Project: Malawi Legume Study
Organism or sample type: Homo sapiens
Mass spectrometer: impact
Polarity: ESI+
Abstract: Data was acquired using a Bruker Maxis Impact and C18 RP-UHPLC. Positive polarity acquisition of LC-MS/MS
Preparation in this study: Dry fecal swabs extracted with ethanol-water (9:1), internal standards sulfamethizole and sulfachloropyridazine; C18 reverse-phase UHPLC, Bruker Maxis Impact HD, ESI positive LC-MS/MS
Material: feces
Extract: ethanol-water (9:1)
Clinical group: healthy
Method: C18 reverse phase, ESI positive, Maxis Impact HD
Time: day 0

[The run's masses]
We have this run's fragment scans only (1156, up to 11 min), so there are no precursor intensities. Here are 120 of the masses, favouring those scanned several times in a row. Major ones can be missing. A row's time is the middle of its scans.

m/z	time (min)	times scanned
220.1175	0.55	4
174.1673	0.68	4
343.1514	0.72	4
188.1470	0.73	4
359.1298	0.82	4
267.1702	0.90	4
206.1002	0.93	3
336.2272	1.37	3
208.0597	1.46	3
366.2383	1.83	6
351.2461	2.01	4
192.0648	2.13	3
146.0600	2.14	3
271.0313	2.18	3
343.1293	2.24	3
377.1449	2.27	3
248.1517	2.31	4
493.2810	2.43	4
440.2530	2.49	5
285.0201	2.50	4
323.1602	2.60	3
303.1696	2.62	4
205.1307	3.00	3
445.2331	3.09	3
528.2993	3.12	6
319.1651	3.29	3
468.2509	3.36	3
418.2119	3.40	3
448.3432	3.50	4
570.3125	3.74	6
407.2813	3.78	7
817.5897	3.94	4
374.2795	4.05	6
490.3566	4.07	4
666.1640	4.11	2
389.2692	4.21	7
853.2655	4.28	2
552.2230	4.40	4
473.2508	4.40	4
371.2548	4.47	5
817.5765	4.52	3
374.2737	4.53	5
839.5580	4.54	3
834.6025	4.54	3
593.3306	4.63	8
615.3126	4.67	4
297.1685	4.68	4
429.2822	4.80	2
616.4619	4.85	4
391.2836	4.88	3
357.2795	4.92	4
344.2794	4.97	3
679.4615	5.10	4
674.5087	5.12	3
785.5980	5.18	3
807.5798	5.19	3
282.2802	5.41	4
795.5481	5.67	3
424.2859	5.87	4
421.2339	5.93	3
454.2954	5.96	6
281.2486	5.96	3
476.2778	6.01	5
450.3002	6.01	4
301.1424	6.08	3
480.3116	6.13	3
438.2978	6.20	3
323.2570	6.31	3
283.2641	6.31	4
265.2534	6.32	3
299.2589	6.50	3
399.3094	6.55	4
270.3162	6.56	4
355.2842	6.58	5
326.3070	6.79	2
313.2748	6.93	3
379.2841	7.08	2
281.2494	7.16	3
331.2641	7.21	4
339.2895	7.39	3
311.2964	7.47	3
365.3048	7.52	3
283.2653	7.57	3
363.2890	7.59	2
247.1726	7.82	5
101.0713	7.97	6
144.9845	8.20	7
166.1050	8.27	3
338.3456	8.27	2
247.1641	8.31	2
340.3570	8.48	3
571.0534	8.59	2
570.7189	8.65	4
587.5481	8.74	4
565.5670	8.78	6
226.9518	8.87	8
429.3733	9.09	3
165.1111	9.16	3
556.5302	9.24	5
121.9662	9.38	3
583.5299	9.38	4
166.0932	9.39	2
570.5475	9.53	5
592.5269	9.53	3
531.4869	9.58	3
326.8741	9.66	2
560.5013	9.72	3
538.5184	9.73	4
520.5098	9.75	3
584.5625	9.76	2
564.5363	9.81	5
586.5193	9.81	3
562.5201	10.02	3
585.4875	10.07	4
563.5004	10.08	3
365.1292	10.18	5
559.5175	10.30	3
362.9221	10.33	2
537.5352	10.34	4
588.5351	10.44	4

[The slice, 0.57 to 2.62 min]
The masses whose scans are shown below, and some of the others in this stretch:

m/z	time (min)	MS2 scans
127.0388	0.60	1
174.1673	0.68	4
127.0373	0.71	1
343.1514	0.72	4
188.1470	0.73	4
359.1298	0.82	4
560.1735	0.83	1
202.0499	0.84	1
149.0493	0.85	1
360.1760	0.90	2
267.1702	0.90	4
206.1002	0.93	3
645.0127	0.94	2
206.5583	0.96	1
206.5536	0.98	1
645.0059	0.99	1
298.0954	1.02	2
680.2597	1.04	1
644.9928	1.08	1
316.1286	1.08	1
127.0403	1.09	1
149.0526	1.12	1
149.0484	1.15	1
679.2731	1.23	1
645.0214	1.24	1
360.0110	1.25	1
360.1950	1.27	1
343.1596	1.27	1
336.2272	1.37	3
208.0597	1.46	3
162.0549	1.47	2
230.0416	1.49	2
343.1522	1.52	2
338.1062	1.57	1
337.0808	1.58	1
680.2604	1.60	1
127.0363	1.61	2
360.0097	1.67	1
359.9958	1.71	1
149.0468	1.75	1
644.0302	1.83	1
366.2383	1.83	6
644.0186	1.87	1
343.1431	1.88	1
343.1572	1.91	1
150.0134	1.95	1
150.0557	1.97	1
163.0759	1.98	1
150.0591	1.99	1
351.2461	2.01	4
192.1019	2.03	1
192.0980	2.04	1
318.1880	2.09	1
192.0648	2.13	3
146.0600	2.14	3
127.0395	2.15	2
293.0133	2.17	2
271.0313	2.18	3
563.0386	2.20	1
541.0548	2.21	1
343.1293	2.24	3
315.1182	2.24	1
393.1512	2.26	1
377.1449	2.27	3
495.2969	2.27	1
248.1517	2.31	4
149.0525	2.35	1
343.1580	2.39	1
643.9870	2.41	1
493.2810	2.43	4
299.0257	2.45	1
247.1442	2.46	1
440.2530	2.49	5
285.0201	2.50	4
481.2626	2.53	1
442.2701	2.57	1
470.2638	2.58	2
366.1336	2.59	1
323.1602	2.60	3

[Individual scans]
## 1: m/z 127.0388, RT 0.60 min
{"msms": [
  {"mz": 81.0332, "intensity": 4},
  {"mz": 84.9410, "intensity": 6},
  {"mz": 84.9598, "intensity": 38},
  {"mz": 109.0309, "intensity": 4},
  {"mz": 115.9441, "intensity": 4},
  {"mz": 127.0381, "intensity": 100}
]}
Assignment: Ion formula probably C6H7O3+.

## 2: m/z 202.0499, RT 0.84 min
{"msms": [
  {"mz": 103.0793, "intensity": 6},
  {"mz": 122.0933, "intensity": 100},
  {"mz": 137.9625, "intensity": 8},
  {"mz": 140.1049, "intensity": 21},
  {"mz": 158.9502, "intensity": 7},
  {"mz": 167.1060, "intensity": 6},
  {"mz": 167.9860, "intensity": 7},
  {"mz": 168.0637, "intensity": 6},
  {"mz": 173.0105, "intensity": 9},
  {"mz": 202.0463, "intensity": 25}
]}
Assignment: Likely Cyclamate, O=S(=O)(O)NC1CCCCC1 (C6H13NO3S, [M+Na]+). Estimated probability 0.79.
Fragment ions:
  168.0637 C6H11NNaO3+
  122.0933 C6H13NNa+
Candidates for C6H13NO3S [M+Na]+, with the chance of each:
  Cyclamate, O=S(=O)(O)NC1CCCCC1 (0.79)
  something else (0.21)

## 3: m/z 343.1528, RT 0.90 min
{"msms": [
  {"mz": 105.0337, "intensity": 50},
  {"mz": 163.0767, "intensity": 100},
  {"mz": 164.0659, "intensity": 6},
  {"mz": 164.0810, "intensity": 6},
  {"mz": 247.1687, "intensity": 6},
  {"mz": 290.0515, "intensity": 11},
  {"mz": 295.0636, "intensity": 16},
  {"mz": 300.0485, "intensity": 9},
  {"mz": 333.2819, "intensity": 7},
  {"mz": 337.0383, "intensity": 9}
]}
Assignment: [M+H]+ of C20H22O5; probably Di(propylene glycol) dibenzoate, CC(COCC(C)OC(=O)c1ccccc1)OC(=O)c1ccccc1 or a near isomer. Estimated probability 0.74.
Fragment ions:
  163.0767 C10H11O2+
  105.0337 C7H5O+
Candidates for C20H22O5 [M+H]+, with the chance of each:
  Di(propylene glycol) dibenzoate, CC(COCC(C)OC(=O)c1ccccc1)OC(=O)c1ccccc1 (0.45)
  3-(3-benzoyloxypropoxy)propyl benzoate, O=C(OCCCOCCCOC(=O)c1ccccc1)c1ccccc1 (0.10)
  2-(2-benzoyloxypropoxy)propyl benzoate, CC(COC(=O)c1ccccc1)OCC(C)OC(=O)c1ccccc1 (0.09)
  something else (0.36)

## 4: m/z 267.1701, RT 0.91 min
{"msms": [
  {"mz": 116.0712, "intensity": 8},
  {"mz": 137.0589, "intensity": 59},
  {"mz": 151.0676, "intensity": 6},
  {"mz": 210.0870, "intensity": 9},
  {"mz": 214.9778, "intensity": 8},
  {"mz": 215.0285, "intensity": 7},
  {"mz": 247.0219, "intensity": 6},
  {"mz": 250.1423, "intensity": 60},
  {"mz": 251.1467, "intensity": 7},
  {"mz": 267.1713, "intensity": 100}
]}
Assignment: Ion formula probably C14H23N2O3+. Estimated probability 0.55.
Fragment ions:
  267.1713 C14H23N2O3+ precursor
  250.1423 C14H20NO3+
  137.0589 C8H9O2+
  116.0712 C5H10NO2+

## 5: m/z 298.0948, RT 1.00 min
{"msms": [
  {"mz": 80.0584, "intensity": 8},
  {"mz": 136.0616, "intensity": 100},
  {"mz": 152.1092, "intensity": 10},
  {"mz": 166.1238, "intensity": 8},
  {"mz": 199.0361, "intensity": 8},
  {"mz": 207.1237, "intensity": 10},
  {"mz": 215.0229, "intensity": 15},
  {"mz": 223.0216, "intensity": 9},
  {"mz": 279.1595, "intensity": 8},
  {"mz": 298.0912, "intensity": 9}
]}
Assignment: [M+H]+ of C11H15N5O3S; best candidate, uncertain: 5'-methylthioadenosine, CSCC1OC(n2cnc3c(N)ncnc32)C(O)C1O. Estimated probability 0.56.
Fragment ions:
  215.0229 C6H7N4O3S+
  207.1237 C10H15N4O+
  136.0616 C5H6N5+
Candidates for C11H15N5O3S [M+H]+, with the chance of each:
  5'-methylthioadenosine, CSCC1OC(n2cnc3c(N)ncnc32)C(O)C1O (0.56)
  something else (0.44)

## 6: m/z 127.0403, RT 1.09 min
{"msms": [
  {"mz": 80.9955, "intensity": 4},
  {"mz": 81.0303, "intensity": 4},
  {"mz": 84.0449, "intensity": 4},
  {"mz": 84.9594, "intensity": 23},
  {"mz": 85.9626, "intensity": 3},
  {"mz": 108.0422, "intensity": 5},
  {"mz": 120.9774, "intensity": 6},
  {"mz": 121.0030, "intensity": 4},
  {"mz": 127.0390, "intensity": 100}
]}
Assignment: Ion formula probably C6H7O3+. This scan alone may not settle the call.

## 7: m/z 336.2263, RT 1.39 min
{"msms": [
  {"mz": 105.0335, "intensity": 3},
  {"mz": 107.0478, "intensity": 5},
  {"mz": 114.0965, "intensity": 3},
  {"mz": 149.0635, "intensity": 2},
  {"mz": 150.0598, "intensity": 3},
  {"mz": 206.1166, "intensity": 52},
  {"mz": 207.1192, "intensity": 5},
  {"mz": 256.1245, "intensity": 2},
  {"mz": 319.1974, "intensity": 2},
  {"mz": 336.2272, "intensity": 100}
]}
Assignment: C18H30N3O3+; most likely C18H29N3O3 as [M+H]+. No structure assigned. This scan alone may not settle the call. Estimated probability 0.70.
Fragment ions:
  336.2272 C18H30N3O3+ precursor
  206.1166 C12H16NO2+
  105.0335 C7H5O+

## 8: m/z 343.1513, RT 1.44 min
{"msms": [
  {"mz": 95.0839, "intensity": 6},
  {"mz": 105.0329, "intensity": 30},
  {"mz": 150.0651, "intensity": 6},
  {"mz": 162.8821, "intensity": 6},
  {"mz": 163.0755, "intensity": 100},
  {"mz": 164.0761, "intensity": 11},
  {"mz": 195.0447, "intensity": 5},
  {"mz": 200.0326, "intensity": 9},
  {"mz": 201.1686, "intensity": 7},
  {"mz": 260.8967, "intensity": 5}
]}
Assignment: [M+H]+ of C20H22O5; best candidate, uncertain: Di(propylene glycol) dibenzoate, CC(COCC(C)OC(=O)c1ccccc1)OC(=O)c1ccccc1. This scan alone may not settle the call. Estimated probability 0.55.
Fragment ions:
  195.0447 C13H7O2+
  163.0755 C10H11O2+
  105.0329 C7H5O+
  95.0839 C7H11+
Candidates for C20H22O5 [M+H]+, with the chance of each:
  Di(propylene glycol) dibenzoate, CC(COCC(C)OC(=O)c1ccccc1)OC(=O)c1ccccc1 (0.55)
  2-(2-benzoyloxypropoxy)propyl benzoate, CC(COC(=O)c1ccccc1)OCC(C)OC(=O)c1ccccc1 (0.03)
  3-(3-benzoyloxypropoxy)propyl benzoate, O=C(OCCCOCCCOC(=O)c1ccccc1)c1ccccc1 (0.03)
  something else (0.39)

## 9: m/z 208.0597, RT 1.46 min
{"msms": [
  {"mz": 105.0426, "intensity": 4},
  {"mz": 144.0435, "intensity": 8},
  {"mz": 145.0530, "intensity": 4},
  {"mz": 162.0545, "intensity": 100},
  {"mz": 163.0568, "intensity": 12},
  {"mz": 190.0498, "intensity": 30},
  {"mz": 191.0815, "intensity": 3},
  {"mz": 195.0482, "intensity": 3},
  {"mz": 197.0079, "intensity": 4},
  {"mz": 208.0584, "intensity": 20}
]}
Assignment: Composition C10H10NO4+; not identified further. Estimated probability 0.91.
Fragment ions:
  208.0584 C10H10NO4+ precursor
  190.0498 C10H8NO3+
  162.0545 C9H8NO2+
  144.0435 C9H6NO+

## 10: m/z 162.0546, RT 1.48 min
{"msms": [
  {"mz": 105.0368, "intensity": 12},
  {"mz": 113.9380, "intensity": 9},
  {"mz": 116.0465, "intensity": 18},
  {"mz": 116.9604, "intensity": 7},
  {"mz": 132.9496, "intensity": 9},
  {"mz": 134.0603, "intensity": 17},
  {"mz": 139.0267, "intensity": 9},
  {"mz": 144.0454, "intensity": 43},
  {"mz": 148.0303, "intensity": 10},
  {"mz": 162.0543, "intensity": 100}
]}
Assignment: Ion formula probably C9H8NO2+. This scan alone may not settle the call.

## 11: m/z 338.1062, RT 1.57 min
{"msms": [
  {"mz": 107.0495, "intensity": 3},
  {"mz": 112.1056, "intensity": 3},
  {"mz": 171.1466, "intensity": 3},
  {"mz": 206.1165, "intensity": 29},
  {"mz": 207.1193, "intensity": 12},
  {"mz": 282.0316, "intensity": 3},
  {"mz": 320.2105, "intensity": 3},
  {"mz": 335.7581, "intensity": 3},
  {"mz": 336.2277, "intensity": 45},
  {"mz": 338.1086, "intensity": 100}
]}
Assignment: Ion formula probably C19H17N2O2S+. The selected precursor is its M+1 isotope peak.

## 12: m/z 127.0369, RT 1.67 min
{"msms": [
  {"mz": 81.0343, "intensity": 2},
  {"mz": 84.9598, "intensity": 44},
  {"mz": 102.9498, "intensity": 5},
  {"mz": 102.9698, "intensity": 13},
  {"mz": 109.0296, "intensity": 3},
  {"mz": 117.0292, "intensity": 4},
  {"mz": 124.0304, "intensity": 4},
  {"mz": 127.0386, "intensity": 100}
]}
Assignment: Likely inorganic or metal-containing ion. Estimated probability 0.80.

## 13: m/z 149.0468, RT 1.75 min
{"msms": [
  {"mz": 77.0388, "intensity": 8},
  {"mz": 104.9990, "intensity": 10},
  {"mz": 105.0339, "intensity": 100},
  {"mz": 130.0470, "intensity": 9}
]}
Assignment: Ion formula probably C6H5N4O+. This scan alone may not settle the call. Estimated probability 0.61.
Candidates for C6H4N4O [M+H]+, with the chance of each:
  4-aminopyrrolo[2,3-d]pyrimidin-2-one, NC1=NC(=O)N=C2N=CC=C12 (0.21)
  dezaguanine, NC1=NC(=O)C2=NC=NC2=C1 (0.04)
  something else (0.75)

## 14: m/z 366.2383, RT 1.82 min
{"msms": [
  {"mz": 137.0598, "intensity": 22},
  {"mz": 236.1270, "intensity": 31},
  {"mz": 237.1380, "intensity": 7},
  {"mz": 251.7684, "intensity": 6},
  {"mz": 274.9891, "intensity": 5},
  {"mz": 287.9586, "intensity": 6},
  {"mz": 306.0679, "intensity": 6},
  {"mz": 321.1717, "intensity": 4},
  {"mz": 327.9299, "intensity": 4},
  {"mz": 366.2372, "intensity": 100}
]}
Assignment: Composition C19H32N3O4+; not identified further. This scan alone may not settle the call.

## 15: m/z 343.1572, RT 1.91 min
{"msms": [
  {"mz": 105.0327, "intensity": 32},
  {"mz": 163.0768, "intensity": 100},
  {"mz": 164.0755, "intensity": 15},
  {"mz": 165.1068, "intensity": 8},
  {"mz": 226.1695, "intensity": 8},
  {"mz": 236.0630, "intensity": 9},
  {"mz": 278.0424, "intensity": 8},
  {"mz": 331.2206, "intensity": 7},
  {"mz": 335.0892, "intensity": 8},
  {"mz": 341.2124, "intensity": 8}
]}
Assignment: Likely Di(propylene glycol) dibenzoate, CC(COCC(C)OC(=O)c1ccccc1)OC(=O)c1ccccc1 (C20H22O5, [M+H]+). Estimated probability 0.71.
Fragment ions:
  163.0768 C10H11O2+ (*CC(C)OC(=O)c1ccccc1)
  105.0327 C7H5O+ benzoyl
Candidates for C20H22O5 [M+H]+, with the chance of each:
  Di(propylene glycol) dibenzoate, CC(COCC(C)OC(=O)c1ccccc1)OC(=O)c1ccccc1 (0.71)
  2-(2-benzoyloxypropoxy)propyl benzoate, CC(COC(=O)c1ccccc1)OCC(C)OC(=O)c1ccccc1 (0.04)
  something else (0.25)

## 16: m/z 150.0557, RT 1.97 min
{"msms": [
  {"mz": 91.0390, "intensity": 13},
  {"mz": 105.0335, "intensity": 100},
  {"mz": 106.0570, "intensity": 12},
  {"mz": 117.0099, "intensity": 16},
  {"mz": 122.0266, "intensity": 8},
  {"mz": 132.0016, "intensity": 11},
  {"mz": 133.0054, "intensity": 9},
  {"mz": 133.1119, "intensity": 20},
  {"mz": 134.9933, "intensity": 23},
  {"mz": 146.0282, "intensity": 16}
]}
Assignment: Ion formula probably C8H8NO2+. This scan alone may not settle the call.

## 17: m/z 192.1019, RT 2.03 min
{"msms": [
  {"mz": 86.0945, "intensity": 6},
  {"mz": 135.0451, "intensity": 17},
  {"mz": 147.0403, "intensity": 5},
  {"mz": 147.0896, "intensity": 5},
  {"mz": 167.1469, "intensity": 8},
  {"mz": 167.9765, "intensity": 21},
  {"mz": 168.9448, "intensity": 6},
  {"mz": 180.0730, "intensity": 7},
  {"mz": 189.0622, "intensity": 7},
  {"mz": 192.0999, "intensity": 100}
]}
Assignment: Ion formula probably C11H14NO2+. This scan alone may not settle the call.

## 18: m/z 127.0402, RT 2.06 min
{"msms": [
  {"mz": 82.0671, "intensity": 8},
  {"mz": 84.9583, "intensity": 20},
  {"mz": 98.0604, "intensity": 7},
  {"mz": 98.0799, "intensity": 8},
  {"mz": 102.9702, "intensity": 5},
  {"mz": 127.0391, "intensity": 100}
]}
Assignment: Ion formula probably C6H7O3+. This scan alone may not settle the call.

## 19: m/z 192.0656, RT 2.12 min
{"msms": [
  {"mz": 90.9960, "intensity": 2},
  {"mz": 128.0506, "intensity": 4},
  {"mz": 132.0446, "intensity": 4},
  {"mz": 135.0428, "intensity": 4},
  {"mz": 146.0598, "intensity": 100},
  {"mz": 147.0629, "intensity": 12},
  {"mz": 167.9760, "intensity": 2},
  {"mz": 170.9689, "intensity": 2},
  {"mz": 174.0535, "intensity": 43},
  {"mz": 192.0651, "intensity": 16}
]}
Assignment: Likely (2-oxo-2,3-dihydro-1H-indol-3-yl)acetic acid, O=C(O)CC1C(O)=Nc2ccccc21 (C10H9NO3, [M+H]+). Estimated probability 0.78. Likely class: Indoles and derivatives.
Fragment ions:
  192.0651 C10H10NO3+ precursor
  174.0535 C10H8NO2+
  146.0598 C9H8NO+
  135.0428 C8H7O2+
  132.0446 C8H6NO+ (*C1C(O)=Nc2ccccc21)
Candidates for C10H9NO3 [M+H]+, with the chance of each:
  (2-oxo-2,3-dihydro-1H-indol-3-yl)acetic acid, O=C(O)CC1C(O)=Nc2ccccc21 (0.78)
  4-hydroxy-1,2-dihydroquinoline-2-carboxylic acid, O=C(O)C1C=C(O)c2ccccc2N1 (0.03)
  something else (0.19)

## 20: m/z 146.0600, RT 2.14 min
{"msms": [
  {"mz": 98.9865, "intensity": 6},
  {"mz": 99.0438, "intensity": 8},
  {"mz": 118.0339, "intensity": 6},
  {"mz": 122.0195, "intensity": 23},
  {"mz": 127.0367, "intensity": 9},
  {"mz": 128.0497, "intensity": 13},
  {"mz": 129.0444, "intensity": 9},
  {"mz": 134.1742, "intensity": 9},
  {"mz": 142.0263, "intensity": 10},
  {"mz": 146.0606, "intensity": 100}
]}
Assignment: Ion formula probably C9H8NO+. May be an in-source fragment.

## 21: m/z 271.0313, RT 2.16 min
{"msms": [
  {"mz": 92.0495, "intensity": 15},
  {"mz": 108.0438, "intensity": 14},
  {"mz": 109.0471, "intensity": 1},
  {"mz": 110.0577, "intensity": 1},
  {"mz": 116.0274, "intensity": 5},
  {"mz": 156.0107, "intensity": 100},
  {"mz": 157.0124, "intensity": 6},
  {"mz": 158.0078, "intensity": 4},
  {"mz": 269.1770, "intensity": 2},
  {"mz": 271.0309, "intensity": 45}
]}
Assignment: [M+H]+ of C9H10N4O2S2: sulfamethizole, Cc1nnc(NS(=O)(=O)c2ccc(N)cc2)s1. Estimated probability 0.94. Likely class: Benzene and substituted derivatives.
Fragment ions:
  271.0309 C9H11N4O2S2+ precursor
  158.0078 C6H8NS2+
  156.0107 C6H6NO2S+ (*S(=O)(=O)c1ccc(N)cc1)
  116.0274 C3H6N3S+
  108.0438 C6H6NO+
  92.0495 C6H6N+ (*c1ccc(N)cc1)
Candidates for C9H10N4O2S2 [M+H]+, with the chance of each:
  sulfamethizole, Cc1nnc(NS(=O)(=O)c2ccc(N)cc2)s1 (0.94)
  something else (0.06)

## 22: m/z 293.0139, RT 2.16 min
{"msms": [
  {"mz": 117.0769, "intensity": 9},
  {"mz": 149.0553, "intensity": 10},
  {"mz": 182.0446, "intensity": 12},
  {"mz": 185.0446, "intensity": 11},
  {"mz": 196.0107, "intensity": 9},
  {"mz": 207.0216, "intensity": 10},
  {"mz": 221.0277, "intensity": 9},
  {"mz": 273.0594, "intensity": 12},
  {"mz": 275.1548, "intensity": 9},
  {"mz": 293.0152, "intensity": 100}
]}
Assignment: Comes out with scan 21, and the two masses fit one molecule, C9H10N4O2S2, as [M+H]+ there and [M+Na]+ here. That would make the ion C9H10N4NaO2S2+.

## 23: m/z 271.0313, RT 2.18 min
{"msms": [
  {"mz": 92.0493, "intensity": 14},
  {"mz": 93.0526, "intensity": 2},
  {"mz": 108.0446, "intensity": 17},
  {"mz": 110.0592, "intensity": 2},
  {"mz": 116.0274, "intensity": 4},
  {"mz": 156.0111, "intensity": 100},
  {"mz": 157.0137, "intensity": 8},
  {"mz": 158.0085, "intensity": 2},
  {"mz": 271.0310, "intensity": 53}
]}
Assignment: [M+H]+ of C9H10N4O2S2: sulfamethizole, Cc1nnc(NS(=O)(=O)c2ccc(N)cc2)s1. Estimated probability 0.94. Likely class: Benzene and substituted derivatives.
Fragment ions:
  271.0310 C9H11N4O2S2+ precursor
  156.0111 C6H6NO2S+ (*S(=O)(=O)c1ccc(N)cc1)
  108.0446 C6H6NO+
  92.0493 C6H6N+ (*c1ccc(N)cc1)
Candidates for C9H10N4O2S2 [M+H]+, with the chance of each:
  sulfamethizole, Cc1nnc(NS(=O)(=O)c2ccc(N)cc2)s1 (0.94)
  something else (0.06)

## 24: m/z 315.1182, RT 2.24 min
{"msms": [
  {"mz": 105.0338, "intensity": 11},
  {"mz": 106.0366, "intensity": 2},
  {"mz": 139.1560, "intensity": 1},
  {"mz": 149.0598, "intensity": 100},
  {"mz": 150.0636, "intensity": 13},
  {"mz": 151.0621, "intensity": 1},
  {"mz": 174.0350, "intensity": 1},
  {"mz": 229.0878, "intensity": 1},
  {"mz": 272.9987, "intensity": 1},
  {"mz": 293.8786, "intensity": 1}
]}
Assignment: Ion formula probably C16H20NaO5+. Another ion of the same compound would help confirm this. Estimated probability 0.71.
Fragment ions:
  149.0598 C9H9O2+
  105.0338 C7H5O+

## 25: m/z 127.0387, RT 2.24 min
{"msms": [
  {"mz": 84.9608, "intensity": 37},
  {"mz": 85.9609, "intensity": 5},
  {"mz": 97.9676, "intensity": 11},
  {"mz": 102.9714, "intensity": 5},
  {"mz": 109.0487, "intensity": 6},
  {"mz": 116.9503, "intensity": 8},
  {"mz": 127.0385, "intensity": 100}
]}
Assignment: Ion formula probably C6H7O3+. This scan alone may not settle the call.

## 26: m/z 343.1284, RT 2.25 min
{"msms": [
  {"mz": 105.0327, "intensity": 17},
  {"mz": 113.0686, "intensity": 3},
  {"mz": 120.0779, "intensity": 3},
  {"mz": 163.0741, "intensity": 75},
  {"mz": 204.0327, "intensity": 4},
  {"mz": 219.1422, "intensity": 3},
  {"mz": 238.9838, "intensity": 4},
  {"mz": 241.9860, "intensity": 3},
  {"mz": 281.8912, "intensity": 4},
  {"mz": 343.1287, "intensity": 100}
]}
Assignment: Ion formula probably C18H19N2O5+. This scan alone may not settle the call. Estimated probability 0.71.
Fragment ions:
  343.1287 C18H19N2O5+ precursor
  163.0741 C10H11O2+
  105.0327 C7H5O+

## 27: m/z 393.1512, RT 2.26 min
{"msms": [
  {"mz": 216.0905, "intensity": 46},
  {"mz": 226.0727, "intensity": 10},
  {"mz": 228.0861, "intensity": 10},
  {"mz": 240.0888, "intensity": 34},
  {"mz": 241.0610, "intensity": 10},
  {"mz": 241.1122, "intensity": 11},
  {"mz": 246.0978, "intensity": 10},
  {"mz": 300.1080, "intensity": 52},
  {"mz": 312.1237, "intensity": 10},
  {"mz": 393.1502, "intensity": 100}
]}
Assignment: Ion formula probably C16H21N6O6+. This scan alone may not settle the call. Estimated probability 0.73.
Fragment ions:
  393.1502 C16H21N6O6+ precursor
  300.1080 C14H14N5O3+
  241.0610 C13H9N2O3+
Candidates for C16H20N6O6 [M+H]+, with the chance of each:
  COC(=O)NC(C(=O)OC)C(O)Cc1c(C)nc2n(C)c3nc[nH]c3c(=O)n12 (0.25)
  something else (0.75)

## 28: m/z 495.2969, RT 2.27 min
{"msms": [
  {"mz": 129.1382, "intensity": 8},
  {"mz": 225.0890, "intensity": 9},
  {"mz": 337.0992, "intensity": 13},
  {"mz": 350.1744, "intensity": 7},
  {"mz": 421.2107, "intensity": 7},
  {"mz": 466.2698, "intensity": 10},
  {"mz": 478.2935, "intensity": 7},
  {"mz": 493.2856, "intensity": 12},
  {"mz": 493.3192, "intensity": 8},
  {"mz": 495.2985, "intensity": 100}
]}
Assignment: C28H39N4O4+; most likely C28H38N4O4 as [M+H]+. No structure assigned. This scan alone may not settle the call. Estimated probability 0.84.
Fragment ions:
  495.2985 C28H39N4O4+ precursor
  466.2698 C27H36N3O4+
  421.2107 C25H29N2O4+
  350.1744 C22H24NO3+
  129.1382 C7H17N2+
Candidates for C28H38N4O4 [M+H]+, with the chance of each:
  O=C1CC(c2ccc(O)cc2)NCCCNCCCCN(C(=O)C=Cc2ccc(O)cc2)CCCN1 (0.08)
  O=C1CC2NCCCNCCCCN(CCCN1)C(=O)CCc1ccc(O)c(c1)Oc1ccc2cc1 (in silico) (0.07)
  something else (0.85)

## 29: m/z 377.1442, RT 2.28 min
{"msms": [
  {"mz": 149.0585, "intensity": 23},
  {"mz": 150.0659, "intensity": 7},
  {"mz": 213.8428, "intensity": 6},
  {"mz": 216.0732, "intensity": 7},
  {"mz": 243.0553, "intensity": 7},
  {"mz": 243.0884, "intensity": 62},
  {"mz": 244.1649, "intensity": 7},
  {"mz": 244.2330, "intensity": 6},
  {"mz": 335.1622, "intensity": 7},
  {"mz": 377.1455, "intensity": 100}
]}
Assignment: [M+H]+ of C17H20N4O6; best candidate, uncertain: Riboflavin, Cc1cc2nc3c(=O)[nH]c(=O)nc-3n(CC(O)C(O)C(O)CO)c2cc1C. Estimated probability 0.56. Likely class: Pteridines and derivatives.
Fragment ions:
  377.1455 C17H21N4O6+ precursor
  150.0659 C7H8N3O+
Candidates for C17H20N4O6 [M+H]+, with the chance of each:
  Riboflavin, Cc1cc2nc3c(=O)[nH]c(=O)nc-3n(CC(O)C(O)C(O)CO)c2cc1C (0.56)
  Cc1ccc2c(nc3c(=O)[nH]c(=O)nc-3n2CC(O)C(O)C(O)CO)c1C (0.06)
  something else (0.38)

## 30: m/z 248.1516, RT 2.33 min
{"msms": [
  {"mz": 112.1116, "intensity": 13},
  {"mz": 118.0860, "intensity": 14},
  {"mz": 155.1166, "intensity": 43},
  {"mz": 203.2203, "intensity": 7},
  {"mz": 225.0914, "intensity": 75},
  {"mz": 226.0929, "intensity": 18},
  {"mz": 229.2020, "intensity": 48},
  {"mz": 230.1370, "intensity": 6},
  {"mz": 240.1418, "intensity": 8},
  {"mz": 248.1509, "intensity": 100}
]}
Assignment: Ion formula probably C11H22NO5+. This scan alone may not settle the call.

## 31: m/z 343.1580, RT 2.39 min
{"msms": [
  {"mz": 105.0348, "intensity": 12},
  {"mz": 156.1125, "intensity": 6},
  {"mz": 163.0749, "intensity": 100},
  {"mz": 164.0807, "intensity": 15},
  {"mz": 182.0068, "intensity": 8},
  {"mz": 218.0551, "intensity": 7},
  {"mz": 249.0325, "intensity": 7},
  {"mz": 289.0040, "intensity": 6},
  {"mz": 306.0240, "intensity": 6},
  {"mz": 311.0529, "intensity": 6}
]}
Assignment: [M+H]+ of C20H22O5; best candidate, uncertain: Di(propylene glycol) dibenzoate, CC(COCC(C)OC(=O)c1ccccc1)OC(=O)c1ccccc1. This scan alone may not settle the call. Estimated probability 0.53.
Fragment ions:
  163.0749 C10H11O2+
  105.0348 C7H5O+
Candidates for C20H22O5 [M+H]+, with the chance of each:
  Di(propylene glycol) dibenzoate, CC(COCC(C)OC(=O)c1ccccc1)OC(=O)c1ccccc1 (0.53)
  2-(2-benzoyloxypropoxy)propyl benzoate, CC(COC(=O)c1ccccc1)OCC(C)OC(=O)c1ccccc1 (0.09)
  3-(3-benzoyloxypropoxy)propyl benzoate, O=C(OCCCOCCCOC(=O)c1ccccc1)c1ccccc1 (0.08)
  2-(1-benzoyloxypropan-2-yloxy)propyl benzoate, CC(COC(=O)c1ccccc1)OC(C)COC(=O)c1ccccc1 (0.07)
  something else (0.23)

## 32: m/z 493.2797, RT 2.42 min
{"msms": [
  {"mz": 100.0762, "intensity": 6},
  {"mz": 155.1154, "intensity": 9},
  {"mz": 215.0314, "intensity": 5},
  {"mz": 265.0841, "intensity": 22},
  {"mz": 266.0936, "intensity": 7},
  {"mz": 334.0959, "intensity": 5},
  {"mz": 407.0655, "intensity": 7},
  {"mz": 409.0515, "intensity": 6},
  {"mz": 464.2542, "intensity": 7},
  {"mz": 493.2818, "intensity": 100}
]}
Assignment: Tentatively O=C1C2c3cc(ccc3OC2c2ccc(O)cc2)C2CC(O)=NCCCN1CCCCNCCCN2 or a related isomer (C28H36N4O4, [M+H]+). This scan alone may not settle the call. Estimated probability 0.51.
Fragment ions:
  493.2818 C28H37N4O4+ precursor
  464.2542 C27H34N3O4+
  265.0841 C17H13O3+
  100.0762 C5H10NO+
Candidates for C28H36N4O4 [M+H]+, with the chance of each:
  O=C1C2c3cc(ccc3OC2c2ccc(O)cc2)C2CC(O)=NCCCN1CCCCNCCCN2 (0.34)
  O=C1CC2NCCCNCCCCN(CCCN1)C(=O)C1c3c(cccc32)OC1c1ccc(O)cc1 (0.10)
  O=C1CC2NCCCNCCCCN(CCCN1)C(=O)C=Cc1ccc(O)c(c1)Oc1ccc2cc1 (0.05)
  something else (0.51)

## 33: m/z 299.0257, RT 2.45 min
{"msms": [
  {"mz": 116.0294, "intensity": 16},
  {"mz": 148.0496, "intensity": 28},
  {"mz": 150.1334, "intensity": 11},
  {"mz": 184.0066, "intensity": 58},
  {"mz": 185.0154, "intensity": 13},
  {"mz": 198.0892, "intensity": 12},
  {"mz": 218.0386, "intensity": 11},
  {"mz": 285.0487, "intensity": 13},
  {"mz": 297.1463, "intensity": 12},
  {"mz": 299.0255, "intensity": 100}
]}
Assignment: C10H11N4O3S2+; most likely C10H10N4O3S2 as [M+H]+. No structure assigned. This scan alone may not settle the call. Estimated probability 0.81.
Fragment ions:
  299.0255 C10H11N4O3S2+ precursor
  218.0386 C10H8N3OS+
  184.0066 C7H6NO3S+
  148.0496 C7H6N3O+
Candidates for C10H10N4O3S2 [M+H]+, with the chance of each:
  Cc1nnc(NS(=O)(=O)c2ccc(NC=O)cc2)s1 (in silico) (0.12)
  4-[(5-methyl-1,3,4-thiadiazol-2-yl)sulfamoyl]benzamide, Cc1nnc(NS(=O)(=O)c2ccc(C(N)=O)cc2)s1 (0.04)
  something else (0.84)

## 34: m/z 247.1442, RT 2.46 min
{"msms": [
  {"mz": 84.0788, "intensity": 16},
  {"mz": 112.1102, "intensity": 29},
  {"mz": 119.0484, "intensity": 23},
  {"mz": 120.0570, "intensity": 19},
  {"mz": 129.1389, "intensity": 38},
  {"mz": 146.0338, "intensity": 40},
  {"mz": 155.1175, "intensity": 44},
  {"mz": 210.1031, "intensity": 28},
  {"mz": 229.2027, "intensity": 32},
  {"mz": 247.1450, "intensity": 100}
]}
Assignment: Ion formula probably C14H19N2O2+. This scan alone may not settle the call.

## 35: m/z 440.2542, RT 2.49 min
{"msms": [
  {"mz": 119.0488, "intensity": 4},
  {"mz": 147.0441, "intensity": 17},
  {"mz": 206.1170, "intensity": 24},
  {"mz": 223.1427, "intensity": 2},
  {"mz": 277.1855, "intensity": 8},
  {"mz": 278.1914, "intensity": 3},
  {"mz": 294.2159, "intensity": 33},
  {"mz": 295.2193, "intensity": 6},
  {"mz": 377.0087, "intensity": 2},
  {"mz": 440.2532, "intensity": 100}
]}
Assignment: C25H34N3O4+; most likely C25H33N3O4 as [M+H]+. No structure assigned. Estimated probability 0.95. Likely class: Cinnamic acids and derivatives.
Fragment ions:
  440.2532 C25H34N3O4+ precursor
  294.2159 C16H28N3O2+
  223.1427 C12H19N2O2+
  206.1170 C12H16NO2+
  147.0441 C9H7O2+
  119.0488 C8H7O+
Candidates for C25H33N3O4 [M+H]+, with the chance of each:
  NCCCCN(CCCNC(=O)CCc1ccc(O)cc1)C(=O)C=Cc1ccc(O)cc1 (in silico) (0.13)
  O=C(C=Cc1ccc(O)cc1)NCCCCNCCCNC(=O)CCc1ccc(O)cc1 (in silico) (0.09)
  something else (0.78)

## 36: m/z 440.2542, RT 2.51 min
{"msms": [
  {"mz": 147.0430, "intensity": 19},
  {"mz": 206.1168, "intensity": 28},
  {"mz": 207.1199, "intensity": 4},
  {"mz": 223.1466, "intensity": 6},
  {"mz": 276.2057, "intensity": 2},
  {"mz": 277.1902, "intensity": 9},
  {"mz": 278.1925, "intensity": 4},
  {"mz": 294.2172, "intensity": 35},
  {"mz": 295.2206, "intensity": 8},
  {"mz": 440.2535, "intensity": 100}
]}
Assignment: C25H34N3O4+; most likely C25H33N3O4 as [M+H]+. No structure assigned. Estimated probability 0.98. Likely class: Cinnamic acids and derivatives.
Fragment ions:
  440.2535 C25H34N3O4+ precursor
  294.2172 C16H28N3O2+
  277.1902 C16H25N2O2+
  276.2057 C16H26N3O+
  206.1168 C12H16NO2+
  147.0430 C9H7O2+
Candidates for C25H33N3O4 [M+H]+, with the chance of each:
  NCCCCN(CCCNC(=O)CCc1ccc(O)cc1)C(=O)C=Cc1ccc(O)cc1 (in silico) (0.13)
  O=C(C=Cc1ccc(O)cc1)NCCCCNCCCNC(=O)CCc1ccc(O)cc1 (in silico) (0.09)
  something else (0.78)

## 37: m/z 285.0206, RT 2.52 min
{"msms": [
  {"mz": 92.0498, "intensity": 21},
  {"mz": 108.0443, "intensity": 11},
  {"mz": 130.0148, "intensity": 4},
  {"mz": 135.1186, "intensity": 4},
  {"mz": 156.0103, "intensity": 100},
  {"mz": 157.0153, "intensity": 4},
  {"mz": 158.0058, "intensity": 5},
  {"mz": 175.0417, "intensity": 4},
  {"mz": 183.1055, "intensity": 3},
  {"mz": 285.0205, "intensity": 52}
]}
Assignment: Likely Sulfachloropyridazine, Nc1ccc(S(=O)(=O)Nc2ccc(Cl)nn2)cc1 (C10H9ClN4O2S, [M+H]+). Estimated probability 0.86. Likely class: Benzene and substituted derivatives.
Fragment ions:
  285.0205 C10H10ClN4O2S+ precursor
  108.0443 C6H6NO+
  92.0498 C6H6N+ (*c1ccc(N)cc1)
Candidates for C10H9ClN4O2S [M+H]+, with the chance of each:
  Sulfachloropyridazine, Nc1ccc(S(=O)(=O)Nc2ccc(Cl)nn2)cc1 (0.86)
  Sulfaclozine, Nc1ccc(S(=O)(=O)Nc2cncc(Cl)n2)cc1 (0.04)
  something else (0.10)

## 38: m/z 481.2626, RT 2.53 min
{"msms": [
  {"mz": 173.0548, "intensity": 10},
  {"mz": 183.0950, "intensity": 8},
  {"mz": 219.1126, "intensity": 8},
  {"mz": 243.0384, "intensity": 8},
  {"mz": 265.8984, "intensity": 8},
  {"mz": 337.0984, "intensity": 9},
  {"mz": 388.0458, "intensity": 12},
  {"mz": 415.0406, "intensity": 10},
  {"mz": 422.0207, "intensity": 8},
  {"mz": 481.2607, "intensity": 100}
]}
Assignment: Composition C20H42NaO11+; not identified further. Another ion of the same compound would help confirm this.

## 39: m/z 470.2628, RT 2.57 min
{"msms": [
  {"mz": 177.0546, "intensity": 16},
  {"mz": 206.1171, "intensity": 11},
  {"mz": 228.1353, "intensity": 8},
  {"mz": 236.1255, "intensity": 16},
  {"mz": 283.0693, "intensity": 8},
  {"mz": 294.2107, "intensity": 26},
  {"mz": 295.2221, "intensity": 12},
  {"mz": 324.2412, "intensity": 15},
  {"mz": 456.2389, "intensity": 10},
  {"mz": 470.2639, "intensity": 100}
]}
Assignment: Ion formula probably C26H36N3O5+. This scan alone may not settle the call. Estimated probability 0.76.
Fragment ions:
  470.2639 C26H36N3O5+ precursor
  283.0693 C15H11N2O4+
  228.1353 C10H18N3O3+
  206.1171 C12H16NO2+
  177.0546 C10H9O3+

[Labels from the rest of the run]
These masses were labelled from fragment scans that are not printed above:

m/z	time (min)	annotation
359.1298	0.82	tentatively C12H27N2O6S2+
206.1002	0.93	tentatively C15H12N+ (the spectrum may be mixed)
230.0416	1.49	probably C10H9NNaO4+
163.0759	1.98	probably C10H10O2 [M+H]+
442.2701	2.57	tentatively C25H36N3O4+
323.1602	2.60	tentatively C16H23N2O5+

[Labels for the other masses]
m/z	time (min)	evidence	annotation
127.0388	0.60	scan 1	tentatively C6H7O3+
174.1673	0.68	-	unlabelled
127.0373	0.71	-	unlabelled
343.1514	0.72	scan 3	likely Di(propylene glycol) dibenzoate or an isomer, C20H22O5 [M+H]+, usually a lab contaminant
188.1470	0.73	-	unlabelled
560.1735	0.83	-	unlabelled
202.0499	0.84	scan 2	likely Cyclamate, C6H13NO3S [M+Na]+
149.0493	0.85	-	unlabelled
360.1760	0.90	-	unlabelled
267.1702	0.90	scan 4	tentatively C14H23N2O3+
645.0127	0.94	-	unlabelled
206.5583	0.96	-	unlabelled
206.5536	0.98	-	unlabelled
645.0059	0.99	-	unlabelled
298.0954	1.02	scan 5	tentatively 5'-methylthioadenosine, C11H15N5O3S [M+H]+
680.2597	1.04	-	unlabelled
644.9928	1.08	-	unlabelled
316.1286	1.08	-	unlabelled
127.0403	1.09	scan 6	tentatively C6H7O3+
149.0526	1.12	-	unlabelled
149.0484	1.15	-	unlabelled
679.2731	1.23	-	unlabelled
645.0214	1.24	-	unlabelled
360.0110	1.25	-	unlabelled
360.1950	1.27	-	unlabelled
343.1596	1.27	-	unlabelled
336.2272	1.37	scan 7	probably C18H29N3O3 [M+H]+
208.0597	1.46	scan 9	C10H10NO4+
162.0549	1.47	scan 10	tentatively C9H8NO2+
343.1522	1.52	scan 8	tentatively Di(propylene glycol) dibenzoate, C20H22O5 [M+H]+, usually a lab contaminant
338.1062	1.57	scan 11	perhaps an isotope peak of C19H17N2O2S+
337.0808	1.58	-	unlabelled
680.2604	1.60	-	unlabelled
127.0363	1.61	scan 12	probably an inorganic or metal-containing ion
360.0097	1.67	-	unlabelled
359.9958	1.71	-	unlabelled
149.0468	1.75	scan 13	tentatively C6H5N4O+
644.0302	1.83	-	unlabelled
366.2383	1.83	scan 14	probably C19H32N3O4+
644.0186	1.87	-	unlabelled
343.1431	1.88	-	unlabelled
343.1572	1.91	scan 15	likely Di(propylene glycol) dibenzoate, C20H22O5 [M+H]+, usually a lab contaminant
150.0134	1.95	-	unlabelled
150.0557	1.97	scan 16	tentatively C8H8NO2+
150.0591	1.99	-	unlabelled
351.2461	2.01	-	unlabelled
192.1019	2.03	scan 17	tentatively C11H14NO2+
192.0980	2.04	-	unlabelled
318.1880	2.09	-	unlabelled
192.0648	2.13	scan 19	likely (2-oxo-2,3-dihydro-1H-indol-3-yl)acetic acid, C10H9NO3 [M+H]+
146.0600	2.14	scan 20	tentatively C9H8NO+
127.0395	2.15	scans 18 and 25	tentatively C6H7O3+
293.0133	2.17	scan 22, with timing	probably [M+Na]+ of the molecule that gives 271.0313 (sulfamethizole), often an added standard
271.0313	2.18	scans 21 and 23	sulfamethizole, C9H10N4O2S2 [M+H]+, often an added standard
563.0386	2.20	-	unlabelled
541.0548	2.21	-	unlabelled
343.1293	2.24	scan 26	tentatively C18H19N2O5+
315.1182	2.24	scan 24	tentatively C16H20NaO5+
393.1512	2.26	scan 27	tentatively C16H21N6O6+
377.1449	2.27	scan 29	tentatively Riboflavin, C17H20N4O6 [M+H]+
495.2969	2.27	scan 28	probably C28H38N4O4 [M+H]+
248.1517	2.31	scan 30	tentatively C11H22NO5+
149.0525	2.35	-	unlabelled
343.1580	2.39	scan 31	tentatively Di(propylene glycol) dibenzoate, C20H22O5 [M+H]+, usually a lab contaminant
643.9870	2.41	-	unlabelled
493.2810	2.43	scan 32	tentatively O=C1C2c3cc(ccc3OC2c2ccc(O)cc2)C2CC(O)=NCCCN1CCCCNCCCN2 or an isomer, C28H36N4O4 [M+H]+
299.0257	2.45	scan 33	probably C10H10N4O3S2 [M+H]+
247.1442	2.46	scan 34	tentatively C14H19N2O2+
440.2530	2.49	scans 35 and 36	probably C25H33N3O4 [M+H]+
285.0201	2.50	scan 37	likely Sulfachloropyridazine, C10H9ClN4O2S [M+H]+, often an added standard
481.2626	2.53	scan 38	probably C20H42NaO11+
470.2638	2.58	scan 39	tentatively C26H36N3O5+
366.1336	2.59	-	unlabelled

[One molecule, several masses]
- At 2.18 min, 2 masses probably come from one molecule, sulfamethizole (C9H10N4O2S2), often an added standard: 271.0313 [M+H]+ and 293.0133 [M+Na]+.